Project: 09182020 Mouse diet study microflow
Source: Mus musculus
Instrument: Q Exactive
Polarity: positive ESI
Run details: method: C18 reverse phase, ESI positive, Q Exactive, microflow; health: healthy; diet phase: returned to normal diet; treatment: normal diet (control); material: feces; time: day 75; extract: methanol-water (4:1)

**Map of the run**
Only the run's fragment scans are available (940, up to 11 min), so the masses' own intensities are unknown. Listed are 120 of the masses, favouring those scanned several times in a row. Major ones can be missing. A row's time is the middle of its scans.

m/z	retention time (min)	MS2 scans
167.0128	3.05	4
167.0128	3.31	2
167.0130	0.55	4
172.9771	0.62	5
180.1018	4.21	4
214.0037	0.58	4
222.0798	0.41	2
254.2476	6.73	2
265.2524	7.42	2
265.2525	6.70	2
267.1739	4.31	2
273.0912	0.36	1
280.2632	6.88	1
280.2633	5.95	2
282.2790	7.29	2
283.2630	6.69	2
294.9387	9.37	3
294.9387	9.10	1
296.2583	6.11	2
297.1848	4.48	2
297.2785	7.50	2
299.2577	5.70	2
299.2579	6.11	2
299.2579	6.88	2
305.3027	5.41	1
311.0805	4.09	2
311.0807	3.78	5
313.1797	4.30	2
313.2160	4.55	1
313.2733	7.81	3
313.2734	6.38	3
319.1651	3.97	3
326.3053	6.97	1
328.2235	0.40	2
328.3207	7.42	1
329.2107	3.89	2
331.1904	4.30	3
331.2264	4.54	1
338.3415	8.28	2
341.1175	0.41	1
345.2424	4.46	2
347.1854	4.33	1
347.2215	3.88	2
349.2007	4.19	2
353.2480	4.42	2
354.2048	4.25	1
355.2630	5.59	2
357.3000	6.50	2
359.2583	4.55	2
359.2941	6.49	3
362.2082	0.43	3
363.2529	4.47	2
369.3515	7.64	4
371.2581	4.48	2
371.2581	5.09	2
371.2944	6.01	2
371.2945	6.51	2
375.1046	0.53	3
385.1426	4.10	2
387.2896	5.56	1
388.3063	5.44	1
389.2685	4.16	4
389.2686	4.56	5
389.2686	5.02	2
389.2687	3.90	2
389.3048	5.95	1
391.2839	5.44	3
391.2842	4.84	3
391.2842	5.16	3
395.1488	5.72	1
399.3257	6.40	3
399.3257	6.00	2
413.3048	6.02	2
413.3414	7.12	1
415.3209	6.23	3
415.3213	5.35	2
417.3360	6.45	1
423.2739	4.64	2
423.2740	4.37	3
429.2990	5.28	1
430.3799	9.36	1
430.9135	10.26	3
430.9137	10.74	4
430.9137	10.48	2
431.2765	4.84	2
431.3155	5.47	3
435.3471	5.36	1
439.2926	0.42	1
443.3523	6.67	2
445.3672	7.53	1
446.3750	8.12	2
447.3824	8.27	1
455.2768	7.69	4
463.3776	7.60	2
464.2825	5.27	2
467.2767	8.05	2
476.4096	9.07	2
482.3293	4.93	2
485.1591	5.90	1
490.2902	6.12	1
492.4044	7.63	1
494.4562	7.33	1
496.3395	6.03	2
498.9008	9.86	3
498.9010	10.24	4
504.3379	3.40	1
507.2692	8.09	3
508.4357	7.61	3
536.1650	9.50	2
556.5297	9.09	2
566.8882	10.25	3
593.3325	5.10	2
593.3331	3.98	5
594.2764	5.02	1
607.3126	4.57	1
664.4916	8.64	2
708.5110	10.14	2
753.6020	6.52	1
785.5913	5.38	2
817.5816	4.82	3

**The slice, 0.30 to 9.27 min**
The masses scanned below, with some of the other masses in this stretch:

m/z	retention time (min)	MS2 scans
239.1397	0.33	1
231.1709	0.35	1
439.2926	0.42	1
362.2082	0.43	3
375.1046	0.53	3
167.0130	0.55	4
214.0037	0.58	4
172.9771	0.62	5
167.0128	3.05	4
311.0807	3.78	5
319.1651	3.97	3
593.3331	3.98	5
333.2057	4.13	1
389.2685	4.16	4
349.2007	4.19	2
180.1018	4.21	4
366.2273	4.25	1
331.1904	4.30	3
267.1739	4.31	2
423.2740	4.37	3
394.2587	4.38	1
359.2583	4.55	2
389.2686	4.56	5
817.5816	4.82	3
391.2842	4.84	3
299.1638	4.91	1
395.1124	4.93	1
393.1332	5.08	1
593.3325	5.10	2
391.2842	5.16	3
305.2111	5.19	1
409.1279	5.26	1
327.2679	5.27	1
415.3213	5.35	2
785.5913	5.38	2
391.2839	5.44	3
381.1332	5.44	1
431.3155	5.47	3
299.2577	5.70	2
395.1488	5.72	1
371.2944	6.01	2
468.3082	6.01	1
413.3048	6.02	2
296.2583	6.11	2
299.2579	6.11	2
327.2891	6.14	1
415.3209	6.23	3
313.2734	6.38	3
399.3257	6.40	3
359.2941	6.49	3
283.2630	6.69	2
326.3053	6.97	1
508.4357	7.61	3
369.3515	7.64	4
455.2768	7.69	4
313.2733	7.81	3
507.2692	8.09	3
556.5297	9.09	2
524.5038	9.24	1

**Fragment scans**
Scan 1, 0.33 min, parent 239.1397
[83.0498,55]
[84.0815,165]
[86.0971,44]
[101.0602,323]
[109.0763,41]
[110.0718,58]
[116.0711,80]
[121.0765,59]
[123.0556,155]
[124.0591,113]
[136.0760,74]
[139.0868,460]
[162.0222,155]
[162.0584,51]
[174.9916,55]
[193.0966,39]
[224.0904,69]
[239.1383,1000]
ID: The ion is C12H19N2O3+.
Annotated peaks: 239.1383: precursor; 193.0966: C10H13N2O2+ loss of C2H6O; 139.0868: C7H11N2O+; 136.0760: C8H10NO+; 123.0556: C6H7N2O+; 121.0765: C7H9N2+; 116.0711: C5H10NO2+; 109.0763: C6H9N2+; 101.0602: C5H9O2+; 86.0971: C5H12N+; 84.0815: C5H10N+; 83.0498: C5H7O+

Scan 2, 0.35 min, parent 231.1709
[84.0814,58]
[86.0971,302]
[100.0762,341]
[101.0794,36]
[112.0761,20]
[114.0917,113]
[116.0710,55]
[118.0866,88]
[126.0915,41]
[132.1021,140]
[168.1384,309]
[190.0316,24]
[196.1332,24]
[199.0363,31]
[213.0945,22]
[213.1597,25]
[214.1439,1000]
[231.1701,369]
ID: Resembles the [M+H]+ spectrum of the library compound (CC(C)C(NCCCN)C(=O)O, m/z 175.1441); the precursor differs by +C3H4O. That gives C11H22N2O3 ([M+H]+). The scaffold is a hypothesis.
Annotated peaks: 231.1701: precursor; 214.1439: C11H20NO3+ loss of NH3; 213.1597: C11H21N2O2+ loss of H2O; 168.1384: C10H18NO+ loss of CH5NO2; 114.0917: C6H12NO+; 86.0971: C5H12N+; 84.0814: C5H10N+

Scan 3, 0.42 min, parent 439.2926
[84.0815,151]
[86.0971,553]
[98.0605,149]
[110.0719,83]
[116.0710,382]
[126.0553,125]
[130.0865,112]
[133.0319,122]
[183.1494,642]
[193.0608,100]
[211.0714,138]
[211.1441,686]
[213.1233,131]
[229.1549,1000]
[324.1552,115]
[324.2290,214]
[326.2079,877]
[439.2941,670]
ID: Ion C22H39N4O5+, likely [M+H]+ of C22H38N4O5; structure open. Likely class: Polypeptides.
Annotated peaks: 439.2941: precursor; 326.2079: C16H28N3O4+; 324.2290: C17H30N3O3+; 324.1552: C15H22N3O5+; 229.1549: C11H21N2O3+; 213.1233: C10H17N2O3+; 211.1441: C11H19N2O2+; 211.0714: C9H11N2O4+; 193.0608: C9H9N2O3+; 183.1494: C10H19N2O+; 130.0865: C6H12NO2+; 126.0553: C6H8NO2+; 116.0710: C5H10NO2+; 110.0719: C5H8N3+; 98.0605: C5H8NO+; 86.0971: C5H12N+; 84.0815: C5H10N+
Ranked candidates for C22H38N4O5 [M+H]+: 0.12 CC(C)CC(N)C(=O)N1CCCC1C(=O)N1CCCC1C(=O)NC(CC(C)C)C(=O)O; 0.07 CCC(C)C(NC(=O)C1CCCN1C(=O)C1CCCN1C(=O)C(N)CC(C)C)C(=O)O (in silico); 0.04 CCC(C)C(N)C(=O)N1CCCC1C(=O)N1CCCC1C(=O)NC(C(=O)O)C(C)CC (in silico); 0.77 not listed

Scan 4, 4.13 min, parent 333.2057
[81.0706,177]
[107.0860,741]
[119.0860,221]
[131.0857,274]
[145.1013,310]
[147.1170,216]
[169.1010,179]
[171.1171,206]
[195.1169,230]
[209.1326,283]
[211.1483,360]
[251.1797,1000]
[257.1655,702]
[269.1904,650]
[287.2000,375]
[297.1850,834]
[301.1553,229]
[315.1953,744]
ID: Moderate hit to 9-hydroxy-7-(2-hydroxypropan-2-yl)-1,4a-dimethyl-2,3,4,9,10,10a-hexahydrophenanthrene-1-carboxylic acid, C1CC(C)(C(=O)O)C2CC(O)c3cc(C(C)(C)O)ccc3C2(C)C1; C20H28O4 as [M+H]+. The formula is firmer than the structure. Ambiguous: 7beta,18-Dihydroxykaurenolide (C=C1CC23CC1CCC2C1(C)CCCC2(CO)C(=O)OC(C21)C3O) fits too. Compound class: Prenol lipids.
Annotated peaks: 297.1850: C20H25O2+ loss of 2 H2O; 269.1904: C19H25O+ loss of CH2O2 + H2O; 251.1797: C19H23+; 211.1483: C16H19+; 171.1171: C13H15+; 169.1010: C13H13+; 147.1170: C11H15+; 145.1013: C11H13+; 131.0857: C10H11+; 119.0860: C9H11+; 107.0860: C8H11+; 81.0706: C6H9+

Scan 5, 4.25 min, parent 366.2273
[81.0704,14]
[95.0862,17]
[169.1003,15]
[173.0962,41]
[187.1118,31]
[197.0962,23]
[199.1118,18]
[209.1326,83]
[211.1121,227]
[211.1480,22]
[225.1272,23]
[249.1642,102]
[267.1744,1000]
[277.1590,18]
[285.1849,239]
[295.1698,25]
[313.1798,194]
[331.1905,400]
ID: Ion C20H32NO5+, likely [M+NH4]+ of C20H28O5; structure open. Likely class: Prenol lipids.
Annotated peaks: 331.1905: C20H27O4+ loss of H2O + NH3; 313.1798: C20H25O3+ loss of 2 H2O + NH3; 285.1849: C19H25O2+; 267.1744: C19H23O+; 249.1642: C19H21+; 173.0962: C12H13O+

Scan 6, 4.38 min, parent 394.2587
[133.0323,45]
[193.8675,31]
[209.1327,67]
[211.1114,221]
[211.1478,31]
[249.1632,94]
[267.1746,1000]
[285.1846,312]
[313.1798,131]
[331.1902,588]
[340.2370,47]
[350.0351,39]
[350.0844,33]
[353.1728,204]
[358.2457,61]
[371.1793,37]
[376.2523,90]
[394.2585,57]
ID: The ion is C22H36NO5+. Likely class: Prenol lipids.
Annotated peaks: 394.2585: precursor; 331.1902: C20H27O4+; 313.1798: C20H25O3+; 285.1846: C19H25O2+; 267.1746: C19H23O+; 249.1632: C19H21+; 211.1114: C15H15O+; 209.1327: C16H17+

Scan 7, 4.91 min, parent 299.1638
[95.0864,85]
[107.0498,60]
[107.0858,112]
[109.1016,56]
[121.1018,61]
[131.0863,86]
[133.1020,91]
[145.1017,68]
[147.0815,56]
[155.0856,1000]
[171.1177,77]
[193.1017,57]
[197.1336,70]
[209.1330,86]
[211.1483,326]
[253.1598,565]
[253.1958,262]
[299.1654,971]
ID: The ion is C19H23O3+.
Annotated peaks: 299.1654: precursor; 253.1598: C18H21O+ loss of CH2O2; 211.1483: C16H19+ loss of C3H4O3; 209.1330: C16H17+ loss of C3H6O3; 197.1336: C15H17+; 193.1017: C15H13+; 171.1177: C13H15+; 155.0856: C12H11+; 147.0815: C10H11O+; 145.1017: C11H13+; 133.1020: C10H13+; 131.0863: C10H11+; 121.1018: C9H13+; 109.1016: C8H13+; 107.0858: C8H11+; 107.0498: C7H7O+; 95.0864: C7H11+

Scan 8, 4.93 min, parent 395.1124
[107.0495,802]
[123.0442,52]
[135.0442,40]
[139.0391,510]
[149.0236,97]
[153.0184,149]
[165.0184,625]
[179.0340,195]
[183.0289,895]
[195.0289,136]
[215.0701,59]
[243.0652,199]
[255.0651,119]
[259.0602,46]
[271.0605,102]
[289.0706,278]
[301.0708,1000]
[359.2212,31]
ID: The ion is C22H19O7+. Likely class: Diarylheptanoids.
Annotated peaks: 301.0708: C16H13O6+ loss of C6H6O; 289.0706: C15H13O6+; 271.0605: C15H11O5+; 259.0602: C14H11O5+; 255.0651: C15H11O4+; 243.0652: C14H11O4+; 215.0701: C13H11O3+; 195.0289: C9H7O5+; 183.0289: C8H7O5+; 179.0340: C9H7O4+; 165.0184: C8H5O4+; 153.0184: C7H5O4+; 149.0236: C8H5O3+; 139.0391: C7H7O3+; 135.0442: C8H7O2+; 123.0442: C7H7O2+; 107.0495: C7H7O+

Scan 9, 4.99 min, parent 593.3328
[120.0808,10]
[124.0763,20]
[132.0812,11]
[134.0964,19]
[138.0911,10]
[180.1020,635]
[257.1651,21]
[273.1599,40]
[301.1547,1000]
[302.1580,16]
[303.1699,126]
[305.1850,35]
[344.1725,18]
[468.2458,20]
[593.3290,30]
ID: The ion is C33H45N4O6+. Likely class: Tetrapyrroles and derivatives.
Annotated peaks: 593.3290: precursor; 303.1699: C17H23N2O3+; 301.1547: C17H21N2O3+; 273.1599: C16H21N2O2+; 180.1020: C10H14NO2+

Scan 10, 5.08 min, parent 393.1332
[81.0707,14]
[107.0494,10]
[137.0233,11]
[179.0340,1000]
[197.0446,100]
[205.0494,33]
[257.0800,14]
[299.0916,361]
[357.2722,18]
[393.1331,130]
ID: The ion is C23H21O6+. Likely class: Diarylheptanoids.
Annotated peaks: 393.1331: precursor; 299.0916: C17H15O5+ loss of C6H6O; 197.0446: C9H9O5+; 179.0340: C9H7O4+

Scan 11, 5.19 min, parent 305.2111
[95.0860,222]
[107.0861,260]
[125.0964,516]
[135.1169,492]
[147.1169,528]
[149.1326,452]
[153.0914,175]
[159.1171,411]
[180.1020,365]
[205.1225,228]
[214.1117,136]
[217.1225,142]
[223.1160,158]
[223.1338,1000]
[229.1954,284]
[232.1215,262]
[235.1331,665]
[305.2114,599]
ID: The ion is C19H29O3+.
Annotated peaks: 305.2114: precursor; 235.1331: C14H19O3+ loss of C5H10; 229.1954: C17H25+ loss of C2H4O3; 223.1338: C13H19O3+ loss of C6H10; 217.1225: C14H17O2+ loss of C5H12O; 205.1225: C13H17O2+; 159.1171: C12H15+; 153.0914: C9H13O2+; 149.1326: C11H17+; 147.1169: C11H15+; 135.1169: C10H15+; 125.0964: C8H13O+; 107.0861: C8H11+; 95.0860: C7H11+

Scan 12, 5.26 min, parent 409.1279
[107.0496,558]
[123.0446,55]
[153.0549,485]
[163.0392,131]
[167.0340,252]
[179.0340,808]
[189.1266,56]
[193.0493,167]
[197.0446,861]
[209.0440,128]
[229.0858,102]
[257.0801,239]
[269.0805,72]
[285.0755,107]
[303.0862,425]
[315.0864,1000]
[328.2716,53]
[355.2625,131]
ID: Ion C23H21O7+, likely [M+H]+ of C23H20O7; structure open. Likely class: Diarylheptanoids.
Annotated peaks: 315.0864: C17H15O6+ loss of C6H6O; 303.0862: C16H15O6+; 285.0755: C16H13O5+; 269.0805: C16H13O4+; 229.0858: C14H13O3+; 209.0440: C10H9O5+; 197.0446: C9H9O5+; 193.0493: C10H9O4+; 179.0340: C9H7O4+; 167.0340: C8H7O4+; 163.0392: C9H7O3+; 153.0549: C8H9O3+; 123.0446: C7H7O2+; 107.0496: C7H7O+

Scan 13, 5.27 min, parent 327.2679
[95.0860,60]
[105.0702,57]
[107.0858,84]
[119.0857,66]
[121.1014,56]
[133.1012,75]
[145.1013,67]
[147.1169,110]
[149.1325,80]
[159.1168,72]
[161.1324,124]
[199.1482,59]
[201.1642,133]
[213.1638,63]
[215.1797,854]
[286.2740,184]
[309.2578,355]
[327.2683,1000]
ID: The ion is C23H35O+. Likely class: Steroids and steroid derivatives.
Annotated peaks: 327.2683: precursor; 309.2578: C23H33+ loss of H2O; 215.1797: C16H23+; 213.1638: C16H21+; 201.1642: C15H21+; 199.1482: C15H19+; 161.1324: C12H17+; 159.1168: C12H15+; 149.1325: C11H17+; 147.1169: C11H15+; 145.1013: C11H13+; 133.1012: C10H13+; 121.1014: C9H13+; 119.0857: C9H11+; 107.0858: C8H11+; 105.0702: C8H9+; 95.0860: C7H11+

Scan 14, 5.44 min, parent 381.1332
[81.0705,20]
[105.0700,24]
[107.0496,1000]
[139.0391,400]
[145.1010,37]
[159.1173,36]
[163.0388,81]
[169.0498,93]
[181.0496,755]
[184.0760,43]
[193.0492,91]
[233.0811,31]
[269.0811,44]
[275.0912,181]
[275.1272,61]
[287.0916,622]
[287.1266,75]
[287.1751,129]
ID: Ion C22H21O6+, likely [M+H]+ of C22H20O6; structure open. Likely class: Diarylheptanoids.
Annotated peaks: 287.0916: C16H15O5+ loss of C6H6O; 275.0912: C15H15O5+; 269.0811: C16H13O4+; 193.0492: C10H9O4+; 181.0496: C9H9O4+; 169.0498: C8H9O4+; 163.0388: C9H7O3+; 139.0391: C7H7O3+; 107.0496: C7H7O+
Ranked candidates for C22H20O6 [M+H]+: 0.17 O=C(CCc1ccc(O)cc1)c1c(O)cc(O)c(Cc2ccccc2O)c1O (in silico); 0.04 CC(=O)c1c(O)c(Cc2ccccc2O)c(O)c(Cc2ccccc2O)c1O; 0.79 not listed

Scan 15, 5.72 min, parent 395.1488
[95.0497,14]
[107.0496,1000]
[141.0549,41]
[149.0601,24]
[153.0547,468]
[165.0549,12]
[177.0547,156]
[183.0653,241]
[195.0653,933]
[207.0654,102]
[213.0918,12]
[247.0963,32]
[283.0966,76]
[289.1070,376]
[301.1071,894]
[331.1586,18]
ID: The ion is C23H23O6+. Likely class: Diarylheptanoids.
Annotated peaks: 301.1071: C17H17O5+ loss of C6H6O; 289.1070: C16H17O5+; 283.0966: C17H15O4+; 207.0654: C11H11O4+; 195.0653: C10H11O4+; 183.0653: C9H11O4+; 177.0547: C10H9O3+; 153.0547: C8H9O3+; 141.0549: C7H9O3+; 107.0496: C7H7O+

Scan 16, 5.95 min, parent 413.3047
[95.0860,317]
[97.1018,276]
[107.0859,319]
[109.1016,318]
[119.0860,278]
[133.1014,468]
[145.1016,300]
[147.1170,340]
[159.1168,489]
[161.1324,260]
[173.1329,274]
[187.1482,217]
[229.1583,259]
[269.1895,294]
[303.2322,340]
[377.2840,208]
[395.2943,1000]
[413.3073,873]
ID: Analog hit: 3-Dehydrocholic acid | CC(CCC(=O)O)C1CCC2C3C(O)CC4CC(=O)CCC4(C)C3CC(O)C12C | [M+H-2H2O]+ | delta +42.0470 | +C3H6. Ion formula C27H41O3+. Treat the relationship as a lead only.
Annotated peaks: 413.3073: precursor; 395.2943: C27H39O2+ loss of H2O; 377.2840: C27H37O+ loss of 2 H2O; 303.2322: C20H31O2+; 229.1583: C16H21O+; 187.1482: C14H19+; 173.1329: C13H17+; 161.1324: C12H17+; 159.1168: C12H15+; 147.1170: C11H15+; 145.1016: C11H13+; 133.1014: C10H13+; 119.0860: C9H11+; 109.1016: C8H13+; 107.0859: C8H11+; 95.0860: C7H11+

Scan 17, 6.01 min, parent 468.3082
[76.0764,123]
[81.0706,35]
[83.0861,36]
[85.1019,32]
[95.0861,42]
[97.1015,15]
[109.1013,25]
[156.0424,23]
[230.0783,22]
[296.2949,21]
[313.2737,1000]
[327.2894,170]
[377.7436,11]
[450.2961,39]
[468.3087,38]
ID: The ion is C22H47NO7P+. Likely class: Glycerophospholipids.
Annotated peaks: 468.3087: precursor; 327.2894: C20H39O3+; 313.2737: C19H37O3+; 95.0861: C7H11+; 76.0764: C3H10NO+

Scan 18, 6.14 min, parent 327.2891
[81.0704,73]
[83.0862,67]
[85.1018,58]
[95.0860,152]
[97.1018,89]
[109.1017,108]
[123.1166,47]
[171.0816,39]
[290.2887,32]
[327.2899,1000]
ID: The ion is C20H39O3+.
Annotated peaks: 327.2899: precursor; 123.1166: C9H15+; 109.1017: C8H13+; 97.1018: C7H13+; 95.0860: C7H11+; 85.1018: C6H13+; 83.0862: C6H11+; 81.0704: C6H9+

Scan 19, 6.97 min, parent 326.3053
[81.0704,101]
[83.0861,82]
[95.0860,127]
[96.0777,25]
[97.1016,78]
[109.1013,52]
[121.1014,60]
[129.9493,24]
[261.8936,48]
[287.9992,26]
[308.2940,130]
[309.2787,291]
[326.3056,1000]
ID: The ion is C20H40NO2+. Likely class: Organonitrogen compounds.
Annotated peaks: 326.3056: precursor; 309.2787: C20H37O2+ loss of NH3; 121.1014: C9H13+; 109.1013: C8H13+; 97.1016: C7H13+; 95.0860: C7H11+; 83.0861: C6H11+; 81.0704: C6H9+

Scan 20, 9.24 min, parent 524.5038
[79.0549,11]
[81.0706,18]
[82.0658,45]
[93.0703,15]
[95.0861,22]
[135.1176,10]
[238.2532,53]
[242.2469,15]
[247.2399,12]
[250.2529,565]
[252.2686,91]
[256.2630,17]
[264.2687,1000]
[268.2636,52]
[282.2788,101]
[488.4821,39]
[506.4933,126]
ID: Fragments are those of a ceramide. Mass fits Cer 33:1;O2, C33H65NO3, as [M+H]+.
Annotated peaks: 506.4933: C33H64NO2+ loss of H2O; 282.2788: C18H36NO+; 268.2636: C17H34NO+; 264.2687: C18H34N+; 252.2686: C17H34N+; 250.2529: C17H32N+; 238.2532: C16H32N+; 82.0658: C5H8N+

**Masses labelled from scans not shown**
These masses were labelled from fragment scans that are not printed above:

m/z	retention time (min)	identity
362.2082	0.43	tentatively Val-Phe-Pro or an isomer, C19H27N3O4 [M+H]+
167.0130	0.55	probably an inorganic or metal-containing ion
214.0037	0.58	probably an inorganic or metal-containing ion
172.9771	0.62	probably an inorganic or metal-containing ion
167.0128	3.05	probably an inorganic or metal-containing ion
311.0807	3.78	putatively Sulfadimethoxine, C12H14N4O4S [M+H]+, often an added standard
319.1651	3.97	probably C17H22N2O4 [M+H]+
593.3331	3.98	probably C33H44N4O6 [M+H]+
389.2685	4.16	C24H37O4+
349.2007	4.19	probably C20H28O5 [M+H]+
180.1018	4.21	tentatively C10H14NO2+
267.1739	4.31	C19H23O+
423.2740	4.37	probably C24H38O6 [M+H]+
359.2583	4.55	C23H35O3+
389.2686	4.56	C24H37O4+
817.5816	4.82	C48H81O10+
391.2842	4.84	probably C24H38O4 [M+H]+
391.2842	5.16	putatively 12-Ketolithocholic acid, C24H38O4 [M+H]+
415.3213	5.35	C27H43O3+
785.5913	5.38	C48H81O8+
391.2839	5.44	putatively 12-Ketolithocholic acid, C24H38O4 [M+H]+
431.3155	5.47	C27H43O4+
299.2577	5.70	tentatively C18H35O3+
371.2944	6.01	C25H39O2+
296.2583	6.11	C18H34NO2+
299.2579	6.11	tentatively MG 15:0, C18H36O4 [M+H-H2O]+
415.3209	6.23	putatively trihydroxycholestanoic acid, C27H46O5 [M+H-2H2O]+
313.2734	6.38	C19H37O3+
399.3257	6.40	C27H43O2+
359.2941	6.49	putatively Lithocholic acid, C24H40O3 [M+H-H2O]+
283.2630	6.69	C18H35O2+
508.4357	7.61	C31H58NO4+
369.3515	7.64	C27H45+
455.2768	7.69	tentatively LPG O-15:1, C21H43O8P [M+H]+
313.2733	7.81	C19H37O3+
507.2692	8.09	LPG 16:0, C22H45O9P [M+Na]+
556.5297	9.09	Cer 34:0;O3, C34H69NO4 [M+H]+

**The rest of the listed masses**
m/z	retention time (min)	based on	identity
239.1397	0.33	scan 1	C12H19N2O3+
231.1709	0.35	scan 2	probably C11H22N2O3 [M+H]+
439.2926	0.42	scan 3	probably C22H38N4O5 [M+H]+
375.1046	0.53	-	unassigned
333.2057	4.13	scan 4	tentatively 9-hydroxy-7-(2-hydroxypropan-2-yl)-1,4a-dimethyl-2,3,4,9,10,10a-hexahydrophenanthrene-1-carboxylic acid or an isomer, C20H28O4 [M+H]+
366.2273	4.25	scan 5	probably C20H28O5 [M+NH4]+
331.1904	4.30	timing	probably [M+H-H2O]+ of the molecule that gives 366.2273 (C20H28O5)
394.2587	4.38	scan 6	C22H36NO5+
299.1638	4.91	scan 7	C19H23O3+
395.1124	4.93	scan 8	C22H19O7+
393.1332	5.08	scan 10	C23H21O6+
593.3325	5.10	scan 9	C33H45N4O6+
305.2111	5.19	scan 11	C19H29O3+
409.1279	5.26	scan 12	probably C23H20O7 [M+H]+
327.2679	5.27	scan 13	C23H35O+
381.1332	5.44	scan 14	probably C22H20O6 [M+H]+
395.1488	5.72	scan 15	C23H23O6+
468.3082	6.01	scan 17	C22H47NO7P+
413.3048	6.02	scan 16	C27H41O3+
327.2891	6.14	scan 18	C20H39O3+
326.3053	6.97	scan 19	C20H40NO2+
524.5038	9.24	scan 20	Cer 33:1;O2, C33H65NO3 [M+H]+

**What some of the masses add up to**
- At 4.25 min, 2 masses probably come from one molecule, C20H28O5: 366.2273 [M+NH4]+ and 331.1904 [M+H-H2O]+.